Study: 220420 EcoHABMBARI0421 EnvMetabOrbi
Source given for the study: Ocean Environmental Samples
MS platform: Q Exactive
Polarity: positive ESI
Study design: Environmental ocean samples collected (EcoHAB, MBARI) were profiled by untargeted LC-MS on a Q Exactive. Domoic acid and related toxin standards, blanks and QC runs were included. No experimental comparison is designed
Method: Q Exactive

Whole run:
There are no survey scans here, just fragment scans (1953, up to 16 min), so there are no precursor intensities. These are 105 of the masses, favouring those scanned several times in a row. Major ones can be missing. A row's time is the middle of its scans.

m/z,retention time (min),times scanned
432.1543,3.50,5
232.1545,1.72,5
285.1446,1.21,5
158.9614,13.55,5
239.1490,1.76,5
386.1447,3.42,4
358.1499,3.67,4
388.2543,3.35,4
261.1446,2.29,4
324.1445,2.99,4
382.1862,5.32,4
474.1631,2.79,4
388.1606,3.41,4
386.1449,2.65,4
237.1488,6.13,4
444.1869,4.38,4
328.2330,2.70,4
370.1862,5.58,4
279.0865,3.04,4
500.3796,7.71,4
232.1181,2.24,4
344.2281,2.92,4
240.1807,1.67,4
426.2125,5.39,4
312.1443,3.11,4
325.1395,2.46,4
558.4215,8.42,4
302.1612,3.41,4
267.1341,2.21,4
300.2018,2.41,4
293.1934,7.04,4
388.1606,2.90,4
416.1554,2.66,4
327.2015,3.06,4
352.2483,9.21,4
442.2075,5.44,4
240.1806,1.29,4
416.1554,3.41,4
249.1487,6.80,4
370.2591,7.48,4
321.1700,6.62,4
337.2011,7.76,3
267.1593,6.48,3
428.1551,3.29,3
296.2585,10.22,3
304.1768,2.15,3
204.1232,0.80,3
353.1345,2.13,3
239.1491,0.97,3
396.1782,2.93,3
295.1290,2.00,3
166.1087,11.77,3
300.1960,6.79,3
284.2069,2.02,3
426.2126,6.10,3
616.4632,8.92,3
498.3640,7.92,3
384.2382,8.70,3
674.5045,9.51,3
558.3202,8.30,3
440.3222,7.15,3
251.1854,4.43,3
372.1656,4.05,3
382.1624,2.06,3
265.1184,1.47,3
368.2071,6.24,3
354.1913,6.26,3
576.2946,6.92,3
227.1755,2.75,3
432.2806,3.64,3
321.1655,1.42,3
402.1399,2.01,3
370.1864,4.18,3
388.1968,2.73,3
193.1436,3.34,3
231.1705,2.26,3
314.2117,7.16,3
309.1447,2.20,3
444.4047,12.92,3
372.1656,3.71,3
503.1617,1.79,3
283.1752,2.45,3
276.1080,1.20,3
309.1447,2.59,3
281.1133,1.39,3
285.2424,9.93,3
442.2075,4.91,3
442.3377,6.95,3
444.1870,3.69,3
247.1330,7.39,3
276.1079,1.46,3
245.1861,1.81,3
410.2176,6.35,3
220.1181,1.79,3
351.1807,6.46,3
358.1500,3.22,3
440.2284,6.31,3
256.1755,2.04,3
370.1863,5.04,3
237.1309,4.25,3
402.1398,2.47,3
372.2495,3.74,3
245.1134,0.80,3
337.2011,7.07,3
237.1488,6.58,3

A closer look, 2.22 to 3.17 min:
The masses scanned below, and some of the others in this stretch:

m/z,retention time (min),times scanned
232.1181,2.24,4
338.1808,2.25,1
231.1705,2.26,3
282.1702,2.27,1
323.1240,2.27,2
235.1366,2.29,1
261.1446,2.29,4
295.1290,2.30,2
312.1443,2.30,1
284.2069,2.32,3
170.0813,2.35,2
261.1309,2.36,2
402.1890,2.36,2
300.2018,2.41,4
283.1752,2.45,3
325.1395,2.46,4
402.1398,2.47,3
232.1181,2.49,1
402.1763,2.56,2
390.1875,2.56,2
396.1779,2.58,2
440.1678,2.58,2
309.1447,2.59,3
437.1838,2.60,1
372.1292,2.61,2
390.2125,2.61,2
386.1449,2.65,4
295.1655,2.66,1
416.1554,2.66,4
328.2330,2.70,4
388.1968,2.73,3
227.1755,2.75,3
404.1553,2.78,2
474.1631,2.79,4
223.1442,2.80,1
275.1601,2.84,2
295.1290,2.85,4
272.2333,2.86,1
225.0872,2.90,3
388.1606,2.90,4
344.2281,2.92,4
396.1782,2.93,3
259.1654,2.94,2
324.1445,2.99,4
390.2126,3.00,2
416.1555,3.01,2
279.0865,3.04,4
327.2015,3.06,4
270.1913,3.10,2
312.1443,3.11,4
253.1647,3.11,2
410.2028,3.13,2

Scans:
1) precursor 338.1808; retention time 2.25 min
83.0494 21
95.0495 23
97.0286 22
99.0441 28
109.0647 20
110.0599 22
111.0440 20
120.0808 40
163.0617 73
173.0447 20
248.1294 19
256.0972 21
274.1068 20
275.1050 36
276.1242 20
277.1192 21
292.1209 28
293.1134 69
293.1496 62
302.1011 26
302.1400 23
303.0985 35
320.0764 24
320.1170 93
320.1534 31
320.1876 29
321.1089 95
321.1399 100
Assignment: Fragments with one fitting formula: 120.0808 C8H10N+, 111.0440 C6H7O2+, 110.0599 C6H8NO+, 109.0647 C7H9O+, 99.0441 C5H7O2+, 97.0286 C5H5O2+, 95.0495 C6H7O+, 83.0494 C5H7O+. No formula scored well. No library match.

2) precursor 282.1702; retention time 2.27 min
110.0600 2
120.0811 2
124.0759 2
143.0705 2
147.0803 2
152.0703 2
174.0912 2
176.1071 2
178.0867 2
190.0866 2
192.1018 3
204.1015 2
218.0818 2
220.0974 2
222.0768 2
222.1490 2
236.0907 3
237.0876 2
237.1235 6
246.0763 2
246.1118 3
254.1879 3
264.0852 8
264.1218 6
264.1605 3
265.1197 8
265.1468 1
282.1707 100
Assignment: Tentative composition C15H24NO4+.

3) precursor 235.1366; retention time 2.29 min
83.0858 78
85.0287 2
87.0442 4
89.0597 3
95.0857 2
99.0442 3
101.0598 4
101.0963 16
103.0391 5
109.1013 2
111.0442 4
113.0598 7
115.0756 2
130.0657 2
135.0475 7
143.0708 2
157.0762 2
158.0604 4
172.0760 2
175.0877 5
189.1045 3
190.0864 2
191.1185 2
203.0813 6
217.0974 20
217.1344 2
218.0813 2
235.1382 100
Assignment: Fragments with one fitting formula: 103.0391 C4H7O3+, 101.0963 C6H13O+, 101.0598 C5H9O2+, 83.0858 C6H11+. Ranked ion formulas (unconfirmed): C11H23O3S+ 0.34. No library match.

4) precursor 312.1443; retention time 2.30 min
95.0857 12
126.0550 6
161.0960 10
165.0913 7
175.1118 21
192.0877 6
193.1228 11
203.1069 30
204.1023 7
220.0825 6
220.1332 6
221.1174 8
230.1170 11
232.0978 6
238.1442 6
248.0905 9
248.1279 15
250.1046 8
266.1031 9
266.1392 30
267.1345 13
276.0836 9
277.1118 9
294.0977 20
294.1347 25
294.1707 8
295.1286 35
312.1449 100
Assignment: [M+H]+ of C15H21NO6; best candidate, uncertain: Domoic acid, CC(=CC=CC(C)C(=O)O)C1CNC(C(=O)O)C1CC(=O)O.
Peak assignments:
- 95.0857 C7H11+
- 126.0550 C6H8NO2+ (C9H14O4 lost)
- 161.0960 C11H13O+ (C4H9NO5 lost)
- 165.0913 C10H13O2+ (C5H9NO4 lost)
- 175.1118 C12H15O+ (C3H7NO5 lost)
- 192.0877 C7H14NO5+ (C8H8O lost)
- 193.1228 C12H17O2+ (C3H5NO4 lost)
- 203.1069 C13H15O2+ (C2H7NO4 lost)
- 204.1023 C12H14NO2+ (C3H8O4 lost)
- 220.0825 C8H14NO6+ (C7H8 lost)
- 220.1332 C13H18NO2+ (C2H4O4 lost)
- 221.1174 C13H17O3+ (C2H5NO3 lost)
- 230.1170 C14H16NO2+
- 232.0978 C13H14NO3+
- 238.1442 C13H20NO3+ (C2H2O3 lost)
- 248.1279 C14H18NO3+ (CH2O2 + H2O lost)
- 266.1031 C13H16NO5+ (C2H6O lost)
- 266.1392 C14H20NO4+ (CH2O2 lost)
- 294.1347 C15H20NO5+ (H2O lost)
- 312.1449 precursor
Candidates for C15H21NO6 [M+H]+, with the chance of each:
- Domoic acid, CC(=CC=CC(C)C(=O)O)C1CNC(C(=O)O)C1CC(=O)O (56%)
- other (44%)

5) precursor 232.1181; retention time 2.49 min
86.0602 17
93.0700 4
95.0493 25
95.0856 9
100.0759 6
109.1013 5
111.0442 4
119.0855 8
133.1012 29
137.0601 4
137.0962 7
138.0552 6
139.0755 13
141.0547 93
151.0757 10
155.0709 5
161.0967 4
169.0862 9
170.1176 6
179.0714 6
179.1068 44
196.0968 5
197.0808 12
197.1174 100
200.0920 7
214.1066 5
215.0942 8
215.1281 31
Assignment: Likely formula C10H17NO5 ([M+H]+, ion C10H18NO5+).

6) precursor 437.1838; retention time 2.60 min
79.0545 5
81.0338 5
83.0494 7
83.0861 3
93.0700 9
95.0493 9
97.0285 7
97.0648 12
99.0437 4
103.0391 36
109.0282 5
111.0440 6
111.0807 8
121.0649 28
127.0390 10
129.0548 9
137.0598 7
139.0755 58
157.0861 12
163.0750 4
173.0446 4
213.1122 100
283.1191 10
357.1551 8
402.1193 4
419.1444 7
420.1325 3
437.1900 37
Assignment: Fragments with one fitting formula: 157.0861 C8H13O3+, 139.0755 C8H11O2+, 137.0598 C8H9O2+, 129.0548 C6H9O3+, 127.0390 C6H7O3+, 121.0649 C8H9O+, 111.0807 C7H11O+, 111.0440 C6H7O2+, 103.0391 C4H7O3+, 97.0648 C6H9O+, 97.0285 C5H5O2+, 95.0493 C6H7O+, 93.0700 C7H9+, 83.0494 C5H7O+, 81.0338 C5H5O+. Ranked ion formulas (unconfirmed): C19H33O9S+ 0.15. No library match.

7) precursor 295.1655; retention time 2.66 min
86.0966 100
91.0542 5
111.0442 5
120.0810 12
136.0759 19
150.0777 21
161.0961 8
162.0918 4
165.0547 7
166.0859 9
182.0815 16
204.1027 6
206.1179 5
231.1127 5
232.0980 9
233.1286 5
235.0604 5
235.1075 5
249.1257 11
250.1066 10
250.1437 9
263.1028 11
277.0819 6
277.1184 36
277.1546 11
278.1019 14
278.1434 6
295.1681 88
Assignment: Losses from the precursor: H2O to 277.1546, C2H7N to 250.1066. Fragments with one fitting formula: 150.0777 C6H8N5+, 136.0759 C8H10NO+, 120.0810 C8H10N+, 86.0966 C5H12N+. No formula scored well. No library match.

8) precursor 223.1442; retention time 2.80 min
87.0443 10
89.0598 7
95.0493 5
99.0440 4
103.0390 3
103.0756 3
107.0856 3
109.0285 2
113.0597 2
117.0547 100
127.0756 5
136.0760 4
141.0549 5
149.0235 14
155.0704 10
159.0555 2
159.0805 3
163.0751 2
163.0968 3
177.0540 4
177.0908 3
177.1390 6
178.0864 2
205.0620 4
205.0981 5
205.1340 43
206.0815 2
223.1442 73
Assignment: Tentative composition C12H19N2O2+.

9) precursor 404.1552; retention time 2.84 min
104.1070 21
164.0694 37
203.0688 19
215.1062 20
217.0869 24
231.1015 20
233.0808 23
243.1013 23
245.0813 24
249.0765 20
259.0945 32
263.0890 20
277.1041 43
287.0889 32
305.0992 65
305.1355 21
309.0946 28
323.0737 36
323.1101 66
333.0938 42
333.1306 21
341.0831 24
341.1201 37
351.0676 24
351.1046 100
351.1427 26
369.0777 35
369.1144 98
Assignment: Tentative composition C17H26NO10+. Another ion of the same compound would help confirm this.

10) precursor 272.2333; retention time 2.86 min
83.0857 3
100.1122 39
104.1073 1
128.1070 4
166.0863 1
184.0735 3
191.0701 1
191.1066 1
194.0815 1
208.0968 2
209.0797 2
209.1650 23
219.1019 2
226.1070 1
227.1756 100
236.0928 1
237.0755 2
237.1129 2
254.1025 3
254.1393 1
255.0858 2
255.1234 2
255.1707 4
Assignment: Losses from the precursor: C2H7N to 227.1756. Fragments with one fitting formula: 100.1122 C6H14N+. Ranked ion formulas (unconfirmed): C14H30N3O2+ 0.39. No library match.

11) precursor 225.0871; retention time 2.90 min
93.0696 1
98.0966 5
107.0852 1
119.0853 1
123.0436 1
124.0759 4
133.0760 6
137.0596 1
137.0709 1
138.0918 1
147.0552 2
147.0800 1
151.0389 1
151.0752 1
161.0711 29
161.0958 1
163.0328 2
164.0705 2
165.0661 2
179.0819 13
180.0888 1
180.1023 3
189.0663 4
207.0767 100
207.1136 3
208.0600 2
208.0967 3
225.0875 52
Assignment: Likely formula C10H12N2O4 ([M+H]+, ion C10H13N2O4+).
Peak assignments:
- 133.0760 C8H9N2+ (C2H4O4 lost)
- 161.0711 C9H9N2O+ (CH2O2 + H2O lost)
- 179.0819 C9H11N2O2+ (CH2O2 lost)
- 189.0663 C10H9N2O2+ (2 H2O lost)
- 207.0767 C10H11N2O3+ (H2O lost)
- 225.0875 precursor

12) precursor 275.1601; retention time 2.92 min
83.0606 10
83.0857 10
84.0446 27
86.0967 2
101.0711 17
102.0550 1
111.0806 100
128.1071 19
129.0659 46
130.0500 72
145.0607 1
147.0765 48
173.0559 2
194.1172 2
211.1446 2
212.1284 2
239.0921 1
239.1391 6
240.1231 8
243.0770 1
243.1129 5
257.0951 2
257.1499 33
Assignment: Likely formula C12H22N2O5 ([M+H]+, ion C12H23N2O5+). Likely class: Carboxylic acids and derivatives.
Peak assignments:
- 83.0606 C4H7N2+ (C8H16O5 lost)
- 83.0857 C6H11+ (C6H12N2O5 lost)
- 84.0446 C4H6NO+ (C8H17NO4 lost)
- 101.0711 C4H9N2O+ (C8H14O4 lost)
- 111.0806 C7H11O+ (C5H12N2O4 lost)
- 128.1071 C7H14NO+ (C5H9NO4 lost)
- 129.0659 C5H9N2O2+ (C7H14O3 lost)
- 130.0500 C5H8NO3+ (C7H15NO2 lost)
- 147.0765 C5H11N2O3+ (C7H12O2 lost)
- 239.1391 C12H19N2O3+ (2 H2O lost)
- 240.1231 C12H18NO4+ (H2O + NH3 lost)
- 257.1499 C12H21N2O4+ (H2O lost)

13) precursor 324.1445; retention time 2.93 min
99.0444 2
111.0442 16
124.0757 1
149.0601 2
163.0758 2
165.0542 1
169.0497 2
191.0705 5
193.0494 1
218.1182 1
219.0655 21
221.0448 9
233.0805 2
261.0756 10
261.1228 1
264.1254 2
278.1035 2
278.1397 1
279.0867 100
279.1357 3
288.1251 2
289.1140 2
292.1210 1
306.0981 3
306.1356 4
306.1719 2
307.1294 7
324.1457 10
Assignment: Tentative composition C16H22NO6+.
Peak assignments:
- 111.0442 C6H7O2+
- 191.0705 C11H11O3+ (C5H11NO3 lost)
- 219.0655 C12H11O4+ (C4H11NO2 lost)
- 221.0448 C11H9O5+ (C5H13NO lost)
- 261.0756 C14H13O5+
- 279.0867 C14H15O6+ (C2H7N lost)
- 324.1457 precursor

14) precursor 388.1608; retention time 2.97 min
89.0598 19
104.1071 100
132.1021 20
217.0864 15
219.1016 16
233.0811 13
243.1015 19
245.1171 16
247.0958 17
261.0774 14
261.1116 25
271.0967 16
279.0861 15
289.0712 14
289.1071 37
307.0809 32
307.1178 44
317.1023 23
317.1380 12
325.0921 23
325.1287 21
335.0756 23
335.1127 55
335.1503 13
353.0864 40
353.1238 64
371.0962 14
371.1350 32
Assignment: Ion formula C17H26NO9+; adduct and structure open.
Peak assignments:
- 89.0598 C4H9O2+
- 219.1016 C13H15O3+ (C4H11NO6 lost)
- 243.1015 C15H15O3+
- 245.1171 C15H17O3+
- 247.0958 C14H15O4+
- 261.1116 C15H17O4+
- 271.0967 C16H15O4+
- 279.0861 C14H15O6+
- 289.0712 C15H13O6+
- 289.1071 C16H17O5+
- 307.0809 C15H15O7+
- 307.1178 C16H19O6+
- 317.1023 C17H17O6+
- 325.0921 C15H17O8+
- 325.1287 C16H21O7+ (CH5NO2 lost)
- 335.1127 C17H19O7+ (2 H2O + NH3 lost)
- 353.1238 C17H21O8+ (H2O + NH3 lost)
- 371.1350 C17H23O9+ (NH3 lost)

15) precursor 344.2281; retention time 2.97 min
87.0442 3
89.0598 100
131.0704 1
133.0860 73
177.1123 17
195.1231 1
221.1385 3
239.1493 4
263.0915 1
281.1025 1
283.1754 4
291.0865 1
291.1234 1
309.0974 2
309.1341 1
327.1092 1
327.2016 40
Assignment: [M+NH4]+ of C14H30O8: heptaethylene glycol, OCCOCCOCCOCCOCCOCCOCCO. Likely class: Organooxygen compounds.
Peak assignments:
- 89.0598 C4H9O2+
- 133.0860 C6H13O3+
- 177.1123 C8H17O4+
- 283.1754 C12H27O7+ (C2H7NO lost)
- 327.2016 C14H31O8+ (NH3 lost)
Candidates for C14H30O8 [M+NH4]+, with the chance of each:
- heptaethylene glycol, OCCOCCOCCOCCOCCOCCOCCO (96%)
- other (4%)

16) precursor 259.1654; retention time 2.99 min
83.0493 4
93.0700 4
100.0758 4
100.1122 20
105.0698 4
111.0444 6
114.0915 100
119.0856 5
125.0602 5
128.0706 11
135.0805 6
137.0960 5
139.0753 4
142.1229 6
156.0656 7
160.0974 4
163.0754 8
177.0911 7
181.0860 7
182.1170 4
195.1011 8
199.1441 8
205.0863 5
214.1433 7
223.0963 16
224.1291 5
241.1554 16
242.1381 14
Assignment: Likely formula C12H22N2O4 ([M+H]+, ion C12H23N2O4+).
Peak assignments:
- 93.0700 C7H9+ (C5H14N2O4 lost)
- 100.0758 C5H10NO+ (C7H13NO3 lost)
- 100.1122 C6H14N+ (C6H9NO4 lost)
- 105.0698 C8H9+
- 111.0444 C6H7O2+ (C6H16N2O2 lost)
- 114.0915 C6H12NO+ (C6H11NO3 lost)
- 119.0856 C9H11+
- 125.0602 C7H9O2+ (C5H14N2O2 lost)
- 128.0706 C6H10NO2+ (C6H13NO2 lost)
- 135.0805 C9H11O+
- 137.0960 C9H13O+ (C3H10N2O3 lost)
- 139.0753 C8H11O2+ (C4H12N2O2 lost)
- 142.1229 C8H16NO+ (C4H7NO3 lost)
- 156.0656 C7H10NO3+ (C5H13NO lost)
- 160.0974 C7H14NO3+ (C5H9NO lost)
- 163.0754 C10H11O2+
- 177.0911 C11H13O2+
- 181.0860 C10H13O3+
- 182.1170 C10H16NO2+ (C2H7NO2 lost)
- 195.1011 C11H15O3+
- 199.1441 C10H19N2O2+ (C2H4O2 lost)
- 214.1433 C11H20NO3+ (CH3NO lost)
- 224.1291 C12H18NO3+ (H2O + NH3 lost)
- 241.1554 C12H21N2O3+ (H2O lost)
- 242.1381 C12H20NO4+ (NH3 lost)

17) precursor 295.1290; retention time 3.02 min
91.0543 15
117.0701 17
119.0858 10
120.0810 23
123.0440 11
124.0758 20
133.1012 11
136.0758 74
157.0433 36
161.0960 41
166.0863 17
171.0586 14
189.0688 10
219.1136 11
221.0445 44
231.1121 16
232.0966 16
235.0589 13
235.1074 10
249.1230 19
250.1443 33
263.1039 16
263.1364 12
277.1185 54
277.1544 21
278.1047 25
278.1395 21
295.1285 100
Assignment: Ion formula C14H19N2O5+; adduct and structure open.
Peak assignments:
- 91.0543 C7H7+
- 117.0701 C9H9+ (C5H10N2O5 lost)
- 119.0858 C9H11+ (C5H8N2O5 lost)
- 120.0810 C8H10N+ (C6H9NO5 lost)
- 123.0440 C7H7O2+ (C7H12N2O3 lost)
- 124.0758 C7H10NO+ (C7H9NO4 lost)
- 133.1012 C10H13+ (C4H6N2O5 lost)
- 136.0758 C8H10NO+ (C6H9NO4 lost)
- 161.0960 C11H13O+ (C3H6N2O4 lost)
- 166.0863 C9H12NO2+ (C5H7NO3 lost)
- 219.1136 C12H15N2O2+ (C2H4O3 lost)
- 221.0445 C11H9O5+ (C3H10N2 lost)
- 231.1121 C13H15N2O2+ (CH2O2 + H2O lost)
- 232.0966 C13H14NO3+ (CH5NO2 lost)
- 235.1074 C12H15N2O3+ (C2H4O2 lost)
- 249.1230 C13H17N2O3+ (CH2O2 lost)
- 277.1185 C14H17N2O4+ (H2O lost)
- 295.1285 precursor

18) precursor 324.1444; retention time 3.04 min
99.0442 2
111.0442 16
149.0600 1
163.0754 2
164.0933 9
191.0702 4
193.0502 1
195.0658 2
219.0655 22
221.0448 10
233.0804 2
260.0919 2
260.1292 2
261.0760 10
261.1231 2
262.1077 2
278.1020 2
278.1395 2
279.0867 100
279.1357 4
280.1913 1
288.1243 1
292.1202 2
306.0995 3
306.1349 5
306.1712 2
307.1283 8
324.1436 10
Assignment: Tentative composition C16H22NO6+.
Peak assignments:
- 111.0442 C6H7O2+
- 191.0702 C11H11O3+ (C5H11NO3 lost)
- 219.0655 C12H11O4+ (C4H11NO2 lost)
- 221.0448 C11H9O5+ (C5H13NO lost)
- 261.0760 C14H13O5+
- 279.0867 C14H15O6+ (C2H7N lost)
- 324.1436 precursor

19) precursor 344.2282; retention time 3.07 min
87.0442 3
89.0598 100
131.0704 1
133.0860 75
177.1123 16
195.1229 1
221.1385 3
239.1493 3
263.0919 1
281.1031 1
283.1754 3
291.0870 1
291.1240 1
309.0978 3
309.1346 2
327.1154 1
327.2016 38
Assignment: [M+NH4]+ of C14H30O8: heptaethylene glycol, OCCOCCOCCOCCOCCOCCOCCO. Likely class: Organooxygen compounds.
Peak assignments:
- 89.0598 C4H9O2+
- 133.0860 C6H13O3+
- 177.1123 C8H17O4+
- 327.2016 C14H31O8+ (NH3 lost)
Candidates for C14H30O8 [M+NH4]+, with the chance of each:
- heptaethylene glycol, OCCOCCOCCOCCOCCOCCOCCO (96%)
- other (4%)

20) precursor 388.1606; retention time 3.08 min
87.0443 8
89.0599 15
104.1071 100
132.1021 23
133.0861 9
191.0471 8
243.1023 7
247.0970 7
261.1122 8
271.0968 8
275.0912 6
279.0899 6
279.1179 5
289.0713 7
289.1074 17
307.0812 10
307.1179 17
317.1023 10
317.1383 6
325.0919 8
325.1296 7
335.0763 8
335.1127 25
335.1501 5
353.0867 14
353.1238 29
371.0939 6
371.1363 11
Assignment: Ion formula C17H26NO9+; adduct and structure open.
Peak assignments:
- 87.0443 C4H7O2+
- 89.0599 C4H9O2+
- 133.0861 C6H13O3+
- 243.1023 C15H15O3+
- 247.0970 C14H15O4+
- 261.1122 C15H17O4+
- 271.0968 C16H15O4+
- 275.0912 C15H15O5+
- 289.0713 C15H13O6+
- 289.1074 C16H17O5+
- 307.0812 C15H15O7+
- 307.1179 C16H19O6+
- 317.1023 C17H17O6+
- 325.0919 C15H17O8+
- 335.1127 C17H19O7+ (2 H2O + NH3 lost)
- 353.1238 C17H21O8+ (H2O + NH3 lost)

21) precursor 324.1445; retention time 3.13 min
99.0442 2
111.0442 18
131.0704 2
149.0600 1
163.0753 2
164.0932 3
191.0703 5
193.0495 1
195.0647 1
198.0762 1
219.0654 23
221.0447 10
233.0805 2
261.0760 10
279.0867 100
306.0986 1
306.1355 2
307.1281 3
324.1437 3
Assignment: Tentative composition C16H22NO6+.
Peak assignments:
- 111.0442 C6H7O2+
- 191.0703 C11H11O3+ (C5H11NO3 lost)
- 219.0654 C12H11O4+ (C4H11NO2 lost)
- 221.0447 C11H9O5+ (C5H13NO lost)
- 261.0760 C14H13O5+
- 279.0867 C14H15O6+ (C2H7N lost)
- 324.1437 precursor

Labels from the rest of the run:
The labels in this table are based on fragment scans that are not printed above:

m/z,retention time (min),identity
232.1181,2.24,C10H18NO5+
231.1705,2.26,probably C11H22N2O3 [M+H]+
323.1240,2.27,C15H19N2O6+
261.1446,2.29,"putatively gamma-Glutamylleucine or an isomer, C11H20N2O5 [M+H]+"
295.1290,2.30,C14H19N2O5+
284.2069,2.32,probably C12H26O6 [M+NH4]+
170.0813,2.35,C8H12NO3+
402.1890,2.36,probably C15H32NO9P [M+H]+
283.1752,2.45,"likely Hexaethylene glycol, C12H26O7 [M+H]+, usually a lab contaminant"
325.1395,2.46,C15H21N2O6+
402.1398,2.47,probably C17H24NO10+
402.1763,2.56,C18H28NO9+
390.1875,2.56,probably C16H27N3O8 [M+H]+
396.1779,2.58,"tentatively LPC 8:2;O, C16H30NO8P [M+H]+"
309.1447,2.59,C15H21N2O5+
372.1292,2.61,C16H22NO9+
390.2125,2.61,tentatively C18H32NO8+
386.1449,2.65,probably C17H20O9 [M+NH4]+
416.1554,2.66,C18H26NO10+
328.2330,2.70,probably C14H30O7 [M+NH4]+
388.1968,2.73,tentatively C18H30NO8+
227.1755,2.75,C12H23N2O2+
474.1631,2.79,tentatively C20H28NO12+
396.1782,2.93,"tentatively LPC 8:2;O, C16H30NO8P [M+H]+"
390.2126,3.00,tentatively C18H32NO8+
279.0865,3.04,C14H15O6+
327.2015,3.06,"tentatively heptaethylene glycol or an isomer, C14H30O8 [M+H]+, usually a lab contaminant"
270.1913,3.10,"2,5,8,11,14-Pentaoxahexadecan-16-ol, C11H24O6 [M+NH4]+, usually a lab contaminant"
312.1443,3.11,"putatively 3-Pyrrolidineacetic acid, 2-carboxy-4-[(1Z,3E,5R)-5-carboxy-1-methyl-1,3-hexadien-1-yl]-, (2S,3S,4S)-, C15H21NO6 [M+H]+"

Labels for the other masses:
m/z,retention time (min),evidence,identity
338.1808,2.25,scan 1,unknown
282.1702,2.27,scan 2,tentatively C15H24NO4+
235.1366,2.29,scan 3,unknown
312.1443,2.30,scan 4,"tentatively Domoic acid, C15H21NO6 [M+H]+"
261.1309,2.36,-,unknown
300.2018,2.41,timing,"probably [M+NH4]+ of the molecule that gives 283.1752 (likely Hexaethylene glycol), usually a lab contaminant"
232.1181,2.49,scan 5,probably C10H17NO5 [M+H]+
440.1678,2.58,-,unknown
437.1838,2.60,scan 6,unknown
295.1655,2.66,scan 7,unknown
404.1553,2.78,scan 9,tentatively C17H26NO10+
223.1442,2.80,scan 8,tentatively C12H19N2O2+
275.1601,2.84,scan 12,probably C12H22N2O5 [M+H]+
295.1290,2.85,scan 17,C14H19N2O5+
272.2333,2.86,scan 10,unknown
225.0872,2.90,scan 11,probably C10H12N2O4 [M+H]+
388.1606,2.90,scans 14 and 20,C17H26NO9+
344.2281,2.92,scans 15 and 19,"heptaethylene glycol, C14H30O8 [M+NH4]+, usually a lab contaminant"
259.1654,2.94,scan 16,probably C12H22N2O4 [M+H]+
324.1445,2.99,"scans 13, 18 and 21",tentatively C16H22NO6+
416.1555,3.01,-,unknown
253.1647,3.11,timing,"probably [M+H]+ of the molecule that gives 270.1913 (2,5,8,11,14-Pentaoxahexadecan-16-ol), usually a lab contaminant"
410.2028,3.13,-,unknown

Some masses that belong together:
- At 2.45 min, 2 masses probably come from one molecule, likely Hexaethylene glycol (C12H26O7), usually a lab contaminant: 283.1752 [M+H]+ and 300.2018 [M+NH4]+.
- At 3.10 min, 2 masses probably come from one molecule, 2,5,8,11,14-Pentaoxahexadecan-16-ol (C11H24O6), usually a lab contaminant: 270.1913 [M+NH4]+ and 253.1647 [M+H]+.